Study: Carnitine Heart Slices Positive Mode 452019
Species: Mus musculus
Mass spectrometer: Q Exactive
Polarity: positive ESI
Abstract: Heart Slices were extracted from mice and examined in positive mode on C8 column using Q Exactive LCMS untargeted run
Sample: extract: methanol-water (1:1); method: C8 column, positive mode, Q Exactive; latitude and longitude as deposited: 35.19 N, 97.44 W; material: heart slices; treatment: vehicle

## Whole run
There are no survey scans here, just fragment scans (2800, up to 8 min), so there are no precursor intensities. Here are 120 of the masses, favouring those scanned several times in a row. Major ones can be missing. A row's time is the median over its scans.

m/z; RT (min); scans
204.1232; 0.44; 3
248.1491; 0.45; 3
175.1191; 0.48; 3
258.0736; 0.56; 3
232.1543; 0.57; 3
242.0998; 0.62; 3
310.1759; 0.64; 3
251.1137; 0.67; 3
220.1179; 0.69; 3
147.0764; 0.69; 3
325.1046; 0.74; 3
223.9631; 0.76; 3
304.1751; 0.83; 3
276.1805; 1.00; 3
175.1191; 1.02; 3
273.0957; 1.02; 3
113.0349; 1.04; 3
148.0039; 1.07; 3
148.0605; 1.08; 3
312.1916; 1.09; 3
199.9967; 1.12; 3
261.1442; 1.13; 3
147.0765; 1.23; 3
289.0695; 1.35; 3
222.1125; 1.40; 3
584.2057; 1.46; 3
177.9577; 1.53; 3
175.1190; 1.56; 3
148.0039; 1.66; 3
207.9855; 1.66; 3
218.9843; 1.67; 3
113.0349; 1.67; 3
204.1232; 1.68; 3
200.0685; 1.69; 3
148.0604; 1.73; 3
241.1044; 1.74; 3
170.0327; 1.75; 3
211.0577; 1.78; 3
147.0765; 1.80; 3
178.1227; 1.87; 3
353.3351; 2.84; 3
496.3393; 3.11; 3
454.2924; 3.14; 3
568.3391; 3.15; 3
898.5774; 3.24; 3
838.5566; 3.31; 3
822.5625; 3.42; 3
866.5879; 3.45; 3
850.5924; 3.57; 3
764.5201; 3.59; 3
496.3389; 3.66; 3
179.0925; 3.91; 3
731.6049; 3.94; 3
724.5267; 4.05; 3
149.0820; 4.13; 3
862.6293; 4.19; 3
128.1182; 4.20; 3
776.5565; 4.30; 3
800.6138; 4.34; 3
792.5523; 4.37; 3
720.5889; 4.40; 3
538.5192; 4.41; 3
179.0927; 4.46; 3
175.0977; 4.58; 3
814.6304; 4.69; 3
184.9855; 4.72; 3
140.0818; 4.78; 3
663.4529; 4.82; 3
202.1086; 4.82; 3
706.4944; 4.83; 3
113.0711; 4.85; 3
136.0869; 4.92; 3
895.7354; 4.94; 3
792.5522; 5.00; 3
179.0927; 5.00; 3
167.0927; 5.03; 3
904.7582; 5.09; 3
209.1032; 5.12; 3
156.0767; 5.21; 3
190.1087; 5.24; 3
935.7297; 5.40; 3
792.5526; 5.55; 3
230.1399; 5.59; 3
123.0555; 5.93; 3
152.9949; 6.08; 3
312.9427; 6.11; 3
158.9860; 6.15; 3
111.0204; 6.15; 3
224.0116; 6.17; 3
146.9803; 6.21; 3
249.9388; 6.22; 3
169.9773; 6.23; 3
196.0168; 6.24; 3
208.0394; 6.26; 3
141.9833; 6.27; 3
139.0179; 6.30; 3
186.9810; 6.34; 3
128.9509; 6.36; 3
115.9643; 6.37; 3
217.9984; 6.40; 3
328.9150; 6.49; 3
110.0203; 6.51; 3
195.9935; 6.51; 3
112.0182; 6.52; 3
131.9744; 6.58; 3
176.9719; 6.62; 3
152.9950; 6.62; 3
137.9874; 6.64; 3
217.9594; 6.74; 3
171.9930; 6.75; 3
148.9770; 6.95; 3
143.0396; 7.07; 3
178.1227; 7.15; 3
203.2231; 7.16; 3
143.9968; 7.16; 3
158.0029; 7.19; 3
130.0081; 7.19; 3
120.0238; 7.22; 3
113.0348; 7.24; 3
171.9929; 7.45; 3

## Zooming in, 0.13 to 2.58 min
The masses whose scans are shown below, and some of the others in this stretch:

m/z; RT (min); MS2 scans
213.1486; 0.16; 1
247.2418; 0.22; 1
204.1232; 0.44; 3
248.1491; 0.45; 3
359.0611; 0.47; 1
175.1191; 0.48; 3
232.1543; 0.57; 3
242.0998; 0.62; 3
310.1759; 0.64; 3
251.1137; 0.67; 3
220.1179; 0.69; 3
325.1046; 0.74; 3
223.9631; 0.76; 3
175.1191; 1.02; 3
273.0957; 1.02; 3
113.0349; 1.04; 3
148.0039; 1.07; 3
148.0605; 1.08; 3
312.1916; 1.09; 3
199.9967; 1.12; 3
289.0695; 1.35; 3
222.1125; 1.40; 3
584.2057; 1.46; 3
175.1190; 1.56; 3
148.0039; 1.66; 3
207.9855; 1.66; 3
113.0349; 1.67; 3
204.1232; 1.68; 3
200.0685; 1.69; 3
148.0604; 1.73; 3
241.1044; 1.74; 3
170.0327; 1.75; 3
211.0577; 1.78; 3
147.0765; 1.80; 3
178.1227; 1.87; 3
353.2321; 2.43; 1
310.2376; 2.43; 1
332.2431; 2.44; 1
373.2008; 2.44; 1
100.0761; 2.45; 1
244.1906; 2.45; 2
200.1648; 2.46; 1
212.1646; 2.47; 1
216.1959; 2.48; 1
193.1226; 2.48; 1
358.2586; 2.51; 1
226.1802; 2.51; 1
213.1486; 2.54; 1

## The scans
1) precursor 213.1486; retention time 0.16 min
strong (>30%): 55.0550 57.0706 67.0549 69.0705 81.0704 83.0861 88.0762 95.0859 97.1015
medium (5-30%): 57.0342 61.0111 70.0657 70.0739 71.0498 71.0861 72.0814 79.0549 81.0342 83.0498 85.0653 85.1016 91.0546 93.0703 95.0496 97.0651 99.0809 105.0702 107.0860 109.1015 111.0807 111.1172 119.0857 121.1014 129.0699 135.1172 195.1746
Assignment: C12H21O3+; most likely C12H20O3 as [M+H]+. No structure assigned. Confidence 0.83.
Peaks:
135.1172 C10H15+ loss of C2H6O3
129.0699 C10H9+
121.1014 C9H13+ loss of C3H8O3
119.0857 C9H11+
111.1172 C8H15+
111.0807 C7H11O+
109.1015 C8H13+
107.0860 C8H11+
105.0702 C8H9+
99.0809 C6H11O+
97.1015 C7H13+
97.0651 C6H9O+
95.0859 C7H11+
95.0496 C6H7O+
93.0703 C7H9+
91.0546 C7H7+
85.1016 C6H13+
85.0653 C5H9O+
83.0861 C6H11+
83.0498 C5H7O+
81.0704 C6H9+
81.0342 C5H5O+
79.0549 C6H7+
71.0861 C5H11+
71.0498 C4H7O+
69.0705 C5H9+
67.0549 C5H7+
57.0706 C4H9+
57.0342 C3H5O+
55.0550 C4H7+

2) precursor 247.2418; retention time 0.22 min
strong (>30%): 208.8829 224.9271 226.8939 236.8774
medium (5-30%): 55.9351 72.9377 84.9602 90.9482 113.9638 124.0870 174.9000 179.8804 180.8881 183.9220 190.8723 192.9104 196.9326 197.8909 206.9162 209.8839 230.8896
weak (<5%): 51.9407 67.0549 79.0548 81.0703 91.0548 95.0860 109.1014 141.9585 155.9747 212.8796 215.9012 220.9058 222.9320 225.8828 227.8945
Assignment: Composition C18H31+; not identified further. This scan alone may not settle the call. Much of the strong signal is not assigned to this ion.

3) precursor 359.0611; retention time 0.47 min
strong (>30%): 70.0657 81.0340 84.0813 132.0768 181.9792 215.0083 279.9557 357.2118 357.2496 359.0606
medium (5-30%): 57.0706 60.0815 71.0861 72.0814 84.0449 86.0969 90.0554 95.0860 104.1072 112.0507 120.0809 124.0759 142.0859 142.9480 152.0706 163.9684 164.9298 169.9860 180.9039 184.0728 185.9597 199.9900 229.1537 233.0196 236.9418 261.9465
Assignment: Fragments with one fitting formula: 124.0759 C7H10NO+, 120.0809 C8H10N+, 112.0507 C4H6N3O+, 104.1072 C5H14NO+, 95.0860 C7H11+, 90.0554 C3H8NO2+, 86.0969 C5H12N+, 84.0813 C5H10N+, 84.0449 C4H6NO+, 81.0340 C5H5O+, 72.0814 C4H10N+, 71.0861 C5H11+, 70.0657 C4H8N+, 60.0815 C3H10N+, 57.0706 C4H9+.

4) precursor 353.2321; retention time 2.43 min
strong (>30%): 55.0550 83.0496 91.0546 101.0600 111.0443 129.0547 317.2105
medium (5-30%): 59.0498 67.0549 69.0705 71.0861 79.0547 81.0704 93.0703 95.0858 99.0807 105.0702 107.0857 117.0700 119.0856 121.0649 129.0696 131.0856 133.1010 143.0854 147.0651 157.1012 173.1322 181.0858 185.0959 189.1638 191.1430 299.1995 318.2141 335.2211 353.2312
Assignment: Composition C20H33O5+; not identified further. Confidence 1.00.
Peaks:
353.2312 precursor
191.1430 C13H19O+
189.1638 C14H21+
185.0959 C13H13O+
181.0858 C10H13O3+
173.1322 C13H17+
157.1012 C12H13+
147.0651 C6H11O4+
143.0854 C11H11+
133.1010 C10H13+
131.0856 C10H11+
129.0696 C10H9+
129.0547 C6H9O3+
121.0649 C8H9O+
119.0856 C9H11+
117.0700 C9H9+
111.0443 C6H7O2+
107.0857 C8H11+
105.0702 C8H9+
101.0600 C5H9O2+
99.0807 C6H11O+
95.0858 C7H11+
93.0703 C7H9+
91.0546 C7H7+
83.0496 C5H7O+
81.0704 C6H9+
79.0547 C6H7+
71.0861 C5H11+
69.0705 C5H9+
67.0549 C5H7+
59.0498 C3H7O+
55.0550 C4H7+

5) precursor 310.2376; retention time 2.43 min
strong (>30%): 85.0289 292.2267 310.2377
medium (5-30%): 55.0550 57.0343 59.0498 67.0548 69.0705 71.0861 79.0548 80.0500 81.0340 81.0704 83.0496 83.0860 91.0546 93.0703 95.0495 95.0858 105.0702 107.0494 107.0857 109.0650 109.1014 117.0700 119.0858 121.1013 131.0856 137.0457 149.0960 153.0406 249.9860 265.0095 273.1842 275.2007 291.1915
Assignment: Composition C18H32NO3+; not identified further. Confidence 0.99.
Peaks:
310.2377 precursor
292.2267 C18H30NO2+ loss of H2O
275.2007 C18H27O2+ loss of H2O + NH3
149.0960 C10H13O+
131.0856 C10H11+
121.1013 C9H13+
119.0858 C9H11+
117.0700 C9H9+
109.1014 C8H13+
109.0650 C7H9O+
107.0857 C8H11+
107.0494 C7H7O+
105.0702 C8H9+
95.0858 C7H11+
95.0495 C6H7O+
93.0703 C7H9+
91.0546 C7H7+
85.0289 C4H5O2+
83.0860 C6H11+
83.0496 C5H7O+
81.0704 C6H9+
81.0340 C5H5O+
80.0500 C5H6N+
79.0548 C6H7+
71.0861 C5H11+
69.0705 C5H9+
67.0548 C5H7+
59.0498 C3H7O+
57.0343 C3H5O+
55.0550 C4H7+

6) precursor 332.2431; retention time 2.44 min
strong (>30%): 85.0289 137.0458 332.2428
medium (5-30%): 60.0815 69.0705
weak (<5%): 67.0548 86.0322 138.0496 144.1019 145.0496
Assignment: CAR 10:0;O, C17H33NO5, [M+H]+; acylcarnitine by its class-specific fragments.
Peaks:
332.2428 precursor
145.0496 C6H9O4+
137.0458 C4H9O5+
85.0289 C4H5O2+
69.0705 C5H9+
60.0815 C3H10N+

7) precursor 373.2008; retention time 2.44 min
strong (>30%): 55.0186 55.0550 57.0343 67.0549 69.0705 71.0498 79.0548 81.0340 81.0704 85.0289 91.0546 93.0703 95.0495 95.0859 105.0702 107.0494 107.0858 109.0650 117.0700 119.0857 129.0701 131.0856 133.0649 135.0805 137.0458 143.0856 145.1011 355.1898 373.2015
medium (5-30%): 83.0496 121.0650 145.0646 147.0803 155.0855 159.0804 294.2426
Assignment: Ion formula probably C22H29O5+. Confidence 0.72.
Peaks:
373.2015 precursor
355.1898 C22H27O4+ loss of H2O
159.0804 C11H11O+
155.0855 C12H11+
147.0803 C10H11O+
145.1011 C11H13+
145.0646 C10H9O+
143.0856 C11H11+
137.0458 C4H9O5+
135.0805 C9H11O+
133.0649 C9H9O+
131.0856 C10H11+
129.0701 C10H9+
121.0650 C8H9O+
119.0857 C9H11+
117.0700 C9H9+
109.0650 C7H9O+
107.0858 C8H11+
107.0494 C7H7O+
105.0702 C8H9+
95.0859 C7H11+
95.0495 C6H7O+
93.0703 C7H9+
91.0546 C7H7+
85.0289 C4H5O2+
83.0496 C5H7O+
81.0704 C6H9+
81.0340 C5H5O+
79.0548 C6H7+
71.0498 C4H7O+
69.0705 C5H9+
67.0549 C5H7+
57.0343 C3H5O+
55.0550 C4H7+
55.0186 C3H3O+

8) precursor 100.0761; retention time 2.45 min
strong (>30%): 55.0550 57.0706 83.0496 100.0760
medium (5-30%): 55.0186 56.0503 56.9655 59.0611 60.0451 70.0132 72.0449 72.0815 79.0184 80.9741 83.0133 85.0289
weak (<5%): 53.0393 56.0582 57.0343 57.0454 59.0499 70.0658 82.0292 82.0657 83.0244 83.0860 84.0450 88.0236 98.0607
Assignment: Composition C5H10NO+; not identified further. Confidence 0.98.
Peaks:
100.0760 precursor
84.0450 C4H6NO+ loss of CH4
83.0496 C5H7O+ loss of NH3
82.0657 C5H8N+ loss of H2O
72.0815 C4H10N+ loss of CO
72.0449 C3H6NO+ loss of C2H4
60.0451 C2H6NO+ loss of C3H4
57.0706 C4H9+ loss of HNCO
57.0343 C3H5O+ loss of C2H5N
56.0503 C3H6N+ loss of C2H4O
55.0550 C4H7+ loss of CH3NO
55.0186 C3H3O+ loss of C2H7N
53.0393 C4H5+ loss of CH5NO

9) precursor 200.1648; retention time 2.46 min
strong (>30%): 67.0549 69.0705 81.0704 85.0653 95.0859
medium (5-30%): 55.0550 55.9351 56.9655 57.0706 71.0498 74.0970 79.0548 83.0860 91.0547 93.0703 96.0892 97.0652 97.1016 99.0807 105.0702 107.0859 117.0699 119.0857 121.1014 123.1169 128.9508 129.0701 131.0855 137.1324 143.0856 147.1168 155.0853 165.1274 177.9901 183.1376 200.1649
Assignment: Composition C11H22NO2+; not identified further. Confidence 0.96.
Peaks:
200.1649 precursor
183.1376 C11H19O2+ loss of NH3
165.1274 C11H17O+ loss of H2O + NH3
147.1168 C11H15+ loss of 2 H2O + NH3
137.1324 C10H17+ loss of CH5NO2
123.1169 C9H15+ loss of C2H7NO2
121.1014 C9H13+
119.0857 C9H11+
107.0859 C8H11+
105.0702 C8H9+
99.0807 C6H11O+
97.1016 C7H13+
97.0652 C6H9O+
95.0859 C7H11+
93.0703 C7H9+
91.0547 C7H7+
85.0653 C5H9O+
83.0860 C6H11+
81.0704 C6H9+
79.0548 C6H7+
71.0498 C4H7O+
69.0705 C5H9+
67.0549 C5H7+
57.0706 C4H9+
55.0550 C4H7+

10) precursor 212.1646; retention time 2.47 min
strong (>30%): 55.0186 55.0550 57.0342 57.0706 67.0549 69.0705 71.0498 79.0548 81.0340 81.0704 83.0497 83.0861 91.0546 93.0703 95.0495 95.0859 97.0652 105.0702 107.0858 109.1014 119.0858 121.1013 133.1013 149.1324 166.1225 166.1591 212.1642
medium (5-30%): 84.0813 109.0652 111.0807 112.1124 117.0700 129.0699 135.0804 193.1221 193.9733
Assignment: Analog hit: Dodecanedioic acid | O=C(O)CCCCCCCCCCC(=O)O | [M+H-H2O]+ | delta -0.9840 | +HN -O. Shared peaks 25, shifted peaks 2. Ion formula C12H22NO2+. Treat the relationship as a lead only.
Peaks:
212.1642 precursor
166.1591 C11H20N+ loss of CH2O2
149.1324 C11H17+ loss of CH5NO2
133.1013 C10H13+
121.1013 C9H13+ loss of C3H9NO2
117.0700 C9H9+
111.0807 C7H11O+
109.1014 C8H13+
107.0858 C8H11+
105.0702 C8H9+
97.0652 C6H9O+
95.0859 C7H11+
93.0703 C7H9+
91.0546 C7H7+
84.0813 C5H10N+
83.0861 C6H11+
83.0497 C5H7O+
81.0704 C6H9+
79.0548 C6H7+
71.0498 C4H7O+
69.0705 C5H9+
67.0549 C5H7+
57.0706 C4H9+
57.0342 C3H5O+
55.0550 C4H7+

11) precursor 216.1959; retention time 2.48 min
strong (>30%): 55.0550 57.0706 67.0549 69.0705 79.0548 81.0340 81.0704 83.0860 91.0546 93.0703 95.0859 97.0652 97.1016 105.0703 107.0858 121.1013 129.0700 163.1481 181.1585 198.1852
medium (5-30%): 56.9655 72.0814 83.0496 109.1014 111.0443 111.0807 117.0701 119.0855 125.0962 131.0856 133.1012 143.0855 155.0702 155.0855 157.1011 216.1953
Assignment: Composition C12H26NO2+; not identified further. Confidence 0.99.
Peaks:
216.1953 precursor
198.1852 C12H24NO+ loss of H2O
181.1585 C12H21O+ loss of H2O + NH3
163.1481 C12H19+ loss of 2 H2O + NH3
121.1013 C9H13+
111.0807 C7H11O+
109.1014 C8H13+
107.0858 C8H11+
105.0703 C8H9+
97.1016 C7H13+
97.0652 C6H9O+
95.0859 C7H11+
93.0703 C7H9+
91.0546 C7H7+
83.0860 C6H11+
83.0496 C5H7O+
81.0704 C6H9+
81.0340 C5H5O+
79.0548 C6H7+
69.0705 C5H9+
67.0549 C5H7+
57.0706 C4H9+
55.0550 C4H7+

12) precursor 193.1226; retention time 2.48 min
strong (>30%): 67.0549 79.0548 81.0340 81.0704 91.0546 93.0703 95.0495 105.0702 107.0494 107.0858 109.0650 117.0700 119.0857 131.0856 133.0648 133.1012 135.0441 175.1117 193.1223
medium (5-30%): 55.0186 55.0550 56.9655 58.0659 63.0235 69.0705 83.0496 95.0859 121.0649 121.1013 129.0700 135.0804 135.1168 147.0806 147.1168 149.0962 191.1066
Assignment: Composition C12H17O2+; not identified further. Confidence 0.92.
Peaks:
193.1223 precursor
175.1117 C12H15O+ loss of H2O
149.0962 C10H13O+ loss of C2H4O
147.1168 C11H15+ loss of CH2O2
147.0806 C10H11O+ loss of C2H6O
135.1168 C10H15+ loss of C2H2O2
135.0804 C9H11O+ loss of C3H6O
135.0441 C8H7O2+ loss of C4H10
133.1012 C10H13+ loss of C2H4O2
133.0648 C9H9O+ loss of C3H8O
131.0856 C10H11+ loss of C2H6O2
129.0700 C10H9+
121.1013 C9H13+ loss of C3H4O2
121.0649 C8H9O+ loss of C4H8O
119.0857 C9H11+ loss of C3H6O2
117.0700 C9H9+ loss of C3H8O2
109.0650 C7H9O+ loss of C5H8O
107.0858 C8H11+ loss of C4H6O2
107.0494 C7H7O+ loss of C5H10O
105.0702 C8H9+ loss of C4H8O2
95.0859 C7H11+ loss of C5H6O2
95.0495 C6H7O+ loss of C6H10O
93.0703 C7H9+
91.0546 C7H7+
83.0496 C5H7O+
81.0704 C6H9+
81.0340 C5H5O+
79.0548 C6H7+
69.0705 C5H9+
67.0549 C5H7+
63.0235 C5H3+
55.0550 C4H7+
55.0186 C3H3O+

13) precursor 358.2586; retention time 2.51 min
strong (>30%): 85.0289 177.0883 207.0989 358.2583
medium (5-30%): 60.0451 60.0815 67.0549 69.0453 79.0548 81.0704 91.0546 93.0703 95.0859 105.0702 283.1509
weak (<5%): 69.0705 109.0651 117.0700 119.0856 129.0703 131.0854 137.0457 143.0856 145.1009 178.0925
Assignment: Level 3: CAR 12:1;O | C19H35NO5 | [M+H]+.
Peaks:
358.2583 precursor
117.0700 C9H9+
105.0702 C8H9+
95.0859 C7H11+
93.0703 C7H9+
91.0546 C7H7+
85.0289 C4H5O2+
81.0704 C6H9+
79.0548 C6H7+
69.0705 C5H9+
67.0549 C5H7+
60.0815 C3H10N+
60.0451 C2H6NO+

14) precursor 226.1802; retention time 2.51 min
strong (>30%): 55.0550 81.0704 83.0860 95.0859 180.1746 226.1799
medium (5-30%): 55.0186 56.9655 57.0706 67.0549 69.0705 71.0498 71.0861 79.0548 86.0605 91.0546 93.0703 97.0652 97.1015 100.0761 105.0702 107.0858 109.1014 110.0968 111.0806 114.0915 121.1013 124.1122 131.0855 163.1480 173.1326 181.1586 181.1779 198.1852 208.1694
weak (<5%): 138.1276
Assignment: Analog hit: FA 13:1;O2 | [M+H-H2O]+ | delta -0.9840 | +HN -O. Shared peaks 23, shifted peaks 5. Ion formula C13H24NO2+. Likely change: O replaced by NH (such as acid to amide). The link is tentative.
Peaks:
226.1799 precursor
181.1586 C12H21O+ loss of CH3NO
180.1746 C12H22N+ loss of CH2O2
163.1480 C12H19+ loss of CH5NO2
138.1276 C9H16N+ loss of C4H8O2
124.1122 C8H14N+
121.1013 C9H13+
114.0915 C6H12NO+
111.0806 C7H11O+
110.0968 C7H12N+
109.1014 C8H13+
107.0858 C8H11+
100.0761 C5H10NO+
97.1015 C7H13+
97.0652 C6H9O+
95.0859 C7H11+
93.0703 C7H9+
83.0860 C6H11+
81.0704 C6H9+
79.0548 C6H7+
71.0861 C5H11+
71.0498 C4H7O+
69.0705 C5H9+
67.0549 C5H7+
57.0706 C4H9+
55.0550 C4H7+
55.0186 C3H3O+

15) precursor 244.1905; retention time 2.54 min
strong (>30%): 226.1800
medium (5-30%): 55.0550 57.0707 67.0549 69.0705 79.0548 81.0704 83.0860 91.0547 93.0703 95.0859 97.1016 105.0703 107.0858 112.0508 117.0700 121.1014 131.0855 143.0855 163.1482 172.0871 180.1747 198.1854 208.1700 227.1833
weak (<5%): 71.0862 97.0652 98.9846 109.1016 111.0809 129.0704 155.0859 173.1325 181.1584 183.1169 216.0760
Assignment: C13H26NO3+; most likely C13H25NO3 as [M+H]+. No structure assigned. Confidence 0.94.
Possible structures for C13H25NO3 [M+H]+ (probability):
13-amino-13-oxotridecanoic acid, NC(=O)CCCCCCCCCCCC(=O)O (in silico): 21%
other: 79%
Peaks:
226.1800 C13H24NO2+ loss of H2O
208.1700 C13H22NO+ loss of 2 H2O
198.1854 C12H24NO+ loss of CH2O2
180.1747 C12H22N+ loss of CH2O2 + H2O
173.1325 C13H17+
163.1482 C12H19+
131.0855 C10H11+
129.0704 C10H9+
121.1014 C9H13+
117.0700 C9H9+
109.1016 C8H13+
107.0858 C8H11+
105.0703 C8H9+
97.1016 C7H13+
97.0652 C6H9O+
95.0859 C7H11+
93.0703 C7H9+
91.0547 C7H7+
83.0860 C6H11+
81.0704 C6H9+
79.0548 C6H7+
69.0705 C5H9+
67.0549 C5H7+
57.0707 C4H9+
55.0550 C4H7+

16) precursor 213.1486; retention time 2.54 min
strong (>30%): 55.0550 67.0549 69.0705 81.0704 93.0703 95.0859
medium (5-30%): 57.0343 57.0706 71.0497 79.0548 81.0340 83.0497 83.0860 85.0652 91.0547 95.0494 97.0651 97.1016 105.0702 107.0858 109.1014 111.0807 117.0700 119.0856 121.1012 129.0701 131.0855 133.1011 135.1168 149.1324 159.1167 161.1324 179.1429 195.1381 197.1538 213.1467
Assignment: Composition C12H21O3+; not identified further. Confidence 1.00.
Peaks:
213.1467 precursor
195.1381 C12H19O2+ loss of H2O
159.1167 C12H15+ loss of 3 H2O
149.1324 C11H17+ loss of CH2O2 + H2O
135.1168 C10H15+ loss of C2H6O3
133.1011 C10H13+
131.0855 C10H11+
129.0701 C10H9+
121.1012 C9H13+ loss of C3H8O3
119.0856 C9H11+
117.0700 C9H9+
111.0807 C7H11O+
109.1014 C8H13+
107.0858 C8H11+
105.0702 C8H9+
97.1016 C7H13+
97.0651 C6H9O+
95.0859 C7H11+
95.0494 C6H7O+
93.0703 C7H9+
91.0547 C7H7+
85.0652 C5H9O+
83.0860 C6H11+
83.0497 C5H7O+
81.0704 C6H9+
81.0340 C5H5O+
79.0548 C6H7+
71.0497 C4H7O+
69.0705 C5H9+
67.0549 C5H7+
57.0706 C4H9+
57.0343 C3H5O+
55.0550 C4H7+

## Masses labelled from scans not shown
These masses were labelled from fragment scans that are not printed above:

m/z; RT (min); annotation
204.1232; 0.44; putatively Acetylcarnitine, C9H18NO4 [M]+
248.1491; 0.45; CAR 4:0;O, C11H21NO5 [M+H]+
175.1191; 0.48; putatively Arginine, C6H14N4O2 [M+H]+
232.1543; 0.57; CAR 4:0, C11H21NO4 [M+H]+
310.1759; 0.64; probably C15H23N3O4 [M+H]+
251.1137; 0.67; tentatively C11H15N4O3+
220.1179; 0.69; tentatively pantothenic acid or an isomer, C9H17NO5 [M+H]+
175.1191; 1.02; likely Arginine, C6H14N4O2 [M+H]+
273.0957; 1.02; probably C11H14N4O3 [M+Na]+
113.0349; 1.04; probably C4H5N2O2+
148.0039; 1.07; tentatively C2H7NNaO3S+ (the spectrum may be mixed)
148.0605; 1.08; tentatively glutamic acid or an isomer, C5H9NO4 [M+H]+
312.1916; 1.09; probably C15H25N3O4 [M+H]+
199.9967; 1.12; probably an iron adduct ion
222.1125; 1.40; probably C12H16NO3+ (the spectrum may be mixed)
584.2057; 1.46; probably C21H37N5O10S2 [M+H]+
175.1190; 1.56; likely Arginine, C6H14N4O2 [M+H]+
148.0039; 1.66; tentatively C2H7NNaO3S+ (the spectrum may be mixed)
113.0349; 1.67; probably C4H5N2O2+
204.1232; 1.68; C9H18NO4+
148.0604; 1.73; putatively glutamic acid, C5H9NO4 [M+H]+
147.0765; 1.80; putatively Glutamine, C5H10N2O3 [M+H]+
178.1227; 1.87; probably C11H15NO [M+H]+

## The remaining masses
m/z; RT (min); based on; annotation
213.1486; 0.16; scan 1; probably C12H20O3 [M+H]+
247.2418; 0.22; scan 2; probably C18H31+ (the spectrum may be mixed)
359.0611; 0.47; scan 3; unassigned
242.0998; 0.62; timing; probably [M+Na]+ of the molecule that gives 220.1179 (tentatively pantothenic acid or an isomer)
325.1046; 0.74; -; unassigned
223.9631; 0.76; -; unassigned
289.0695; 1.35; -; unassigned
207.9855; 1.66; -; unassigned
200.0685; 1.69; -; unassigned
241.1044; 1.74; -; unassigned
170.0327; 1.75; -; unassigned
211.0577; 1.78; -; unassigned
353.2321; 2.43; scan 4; C20H33O5+
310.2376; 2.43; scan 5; C18H32NO3+
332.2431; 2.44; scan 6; CAR 10:0;O, C17H33NO5 [M+H]+
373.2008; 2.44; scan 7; tentatively C22H29O5+
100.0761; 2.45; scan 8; C5H10NO+
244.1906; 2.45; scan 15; probably C13H25NO3 [M+H]+
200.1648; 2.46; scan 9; C11H22NO2+
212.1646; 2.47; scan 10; C12H22NO2+
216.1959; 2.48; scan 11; C12H26NO2+
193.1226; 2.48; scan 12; C12H17O2+
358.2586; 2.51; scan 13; CAR 12:1;O, C19H35NO5 [M+H]+
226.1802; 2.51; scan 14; C13H24NO2+
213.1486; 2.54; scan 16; C12H21O3+

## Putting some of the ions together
- At 0.69 min, 2 masses probably come from one molecule, tentatively pantothenic acid or an isomer (C9H17NO5): 220.1179 [M+H]+ and 242.0998 [M+Na]+.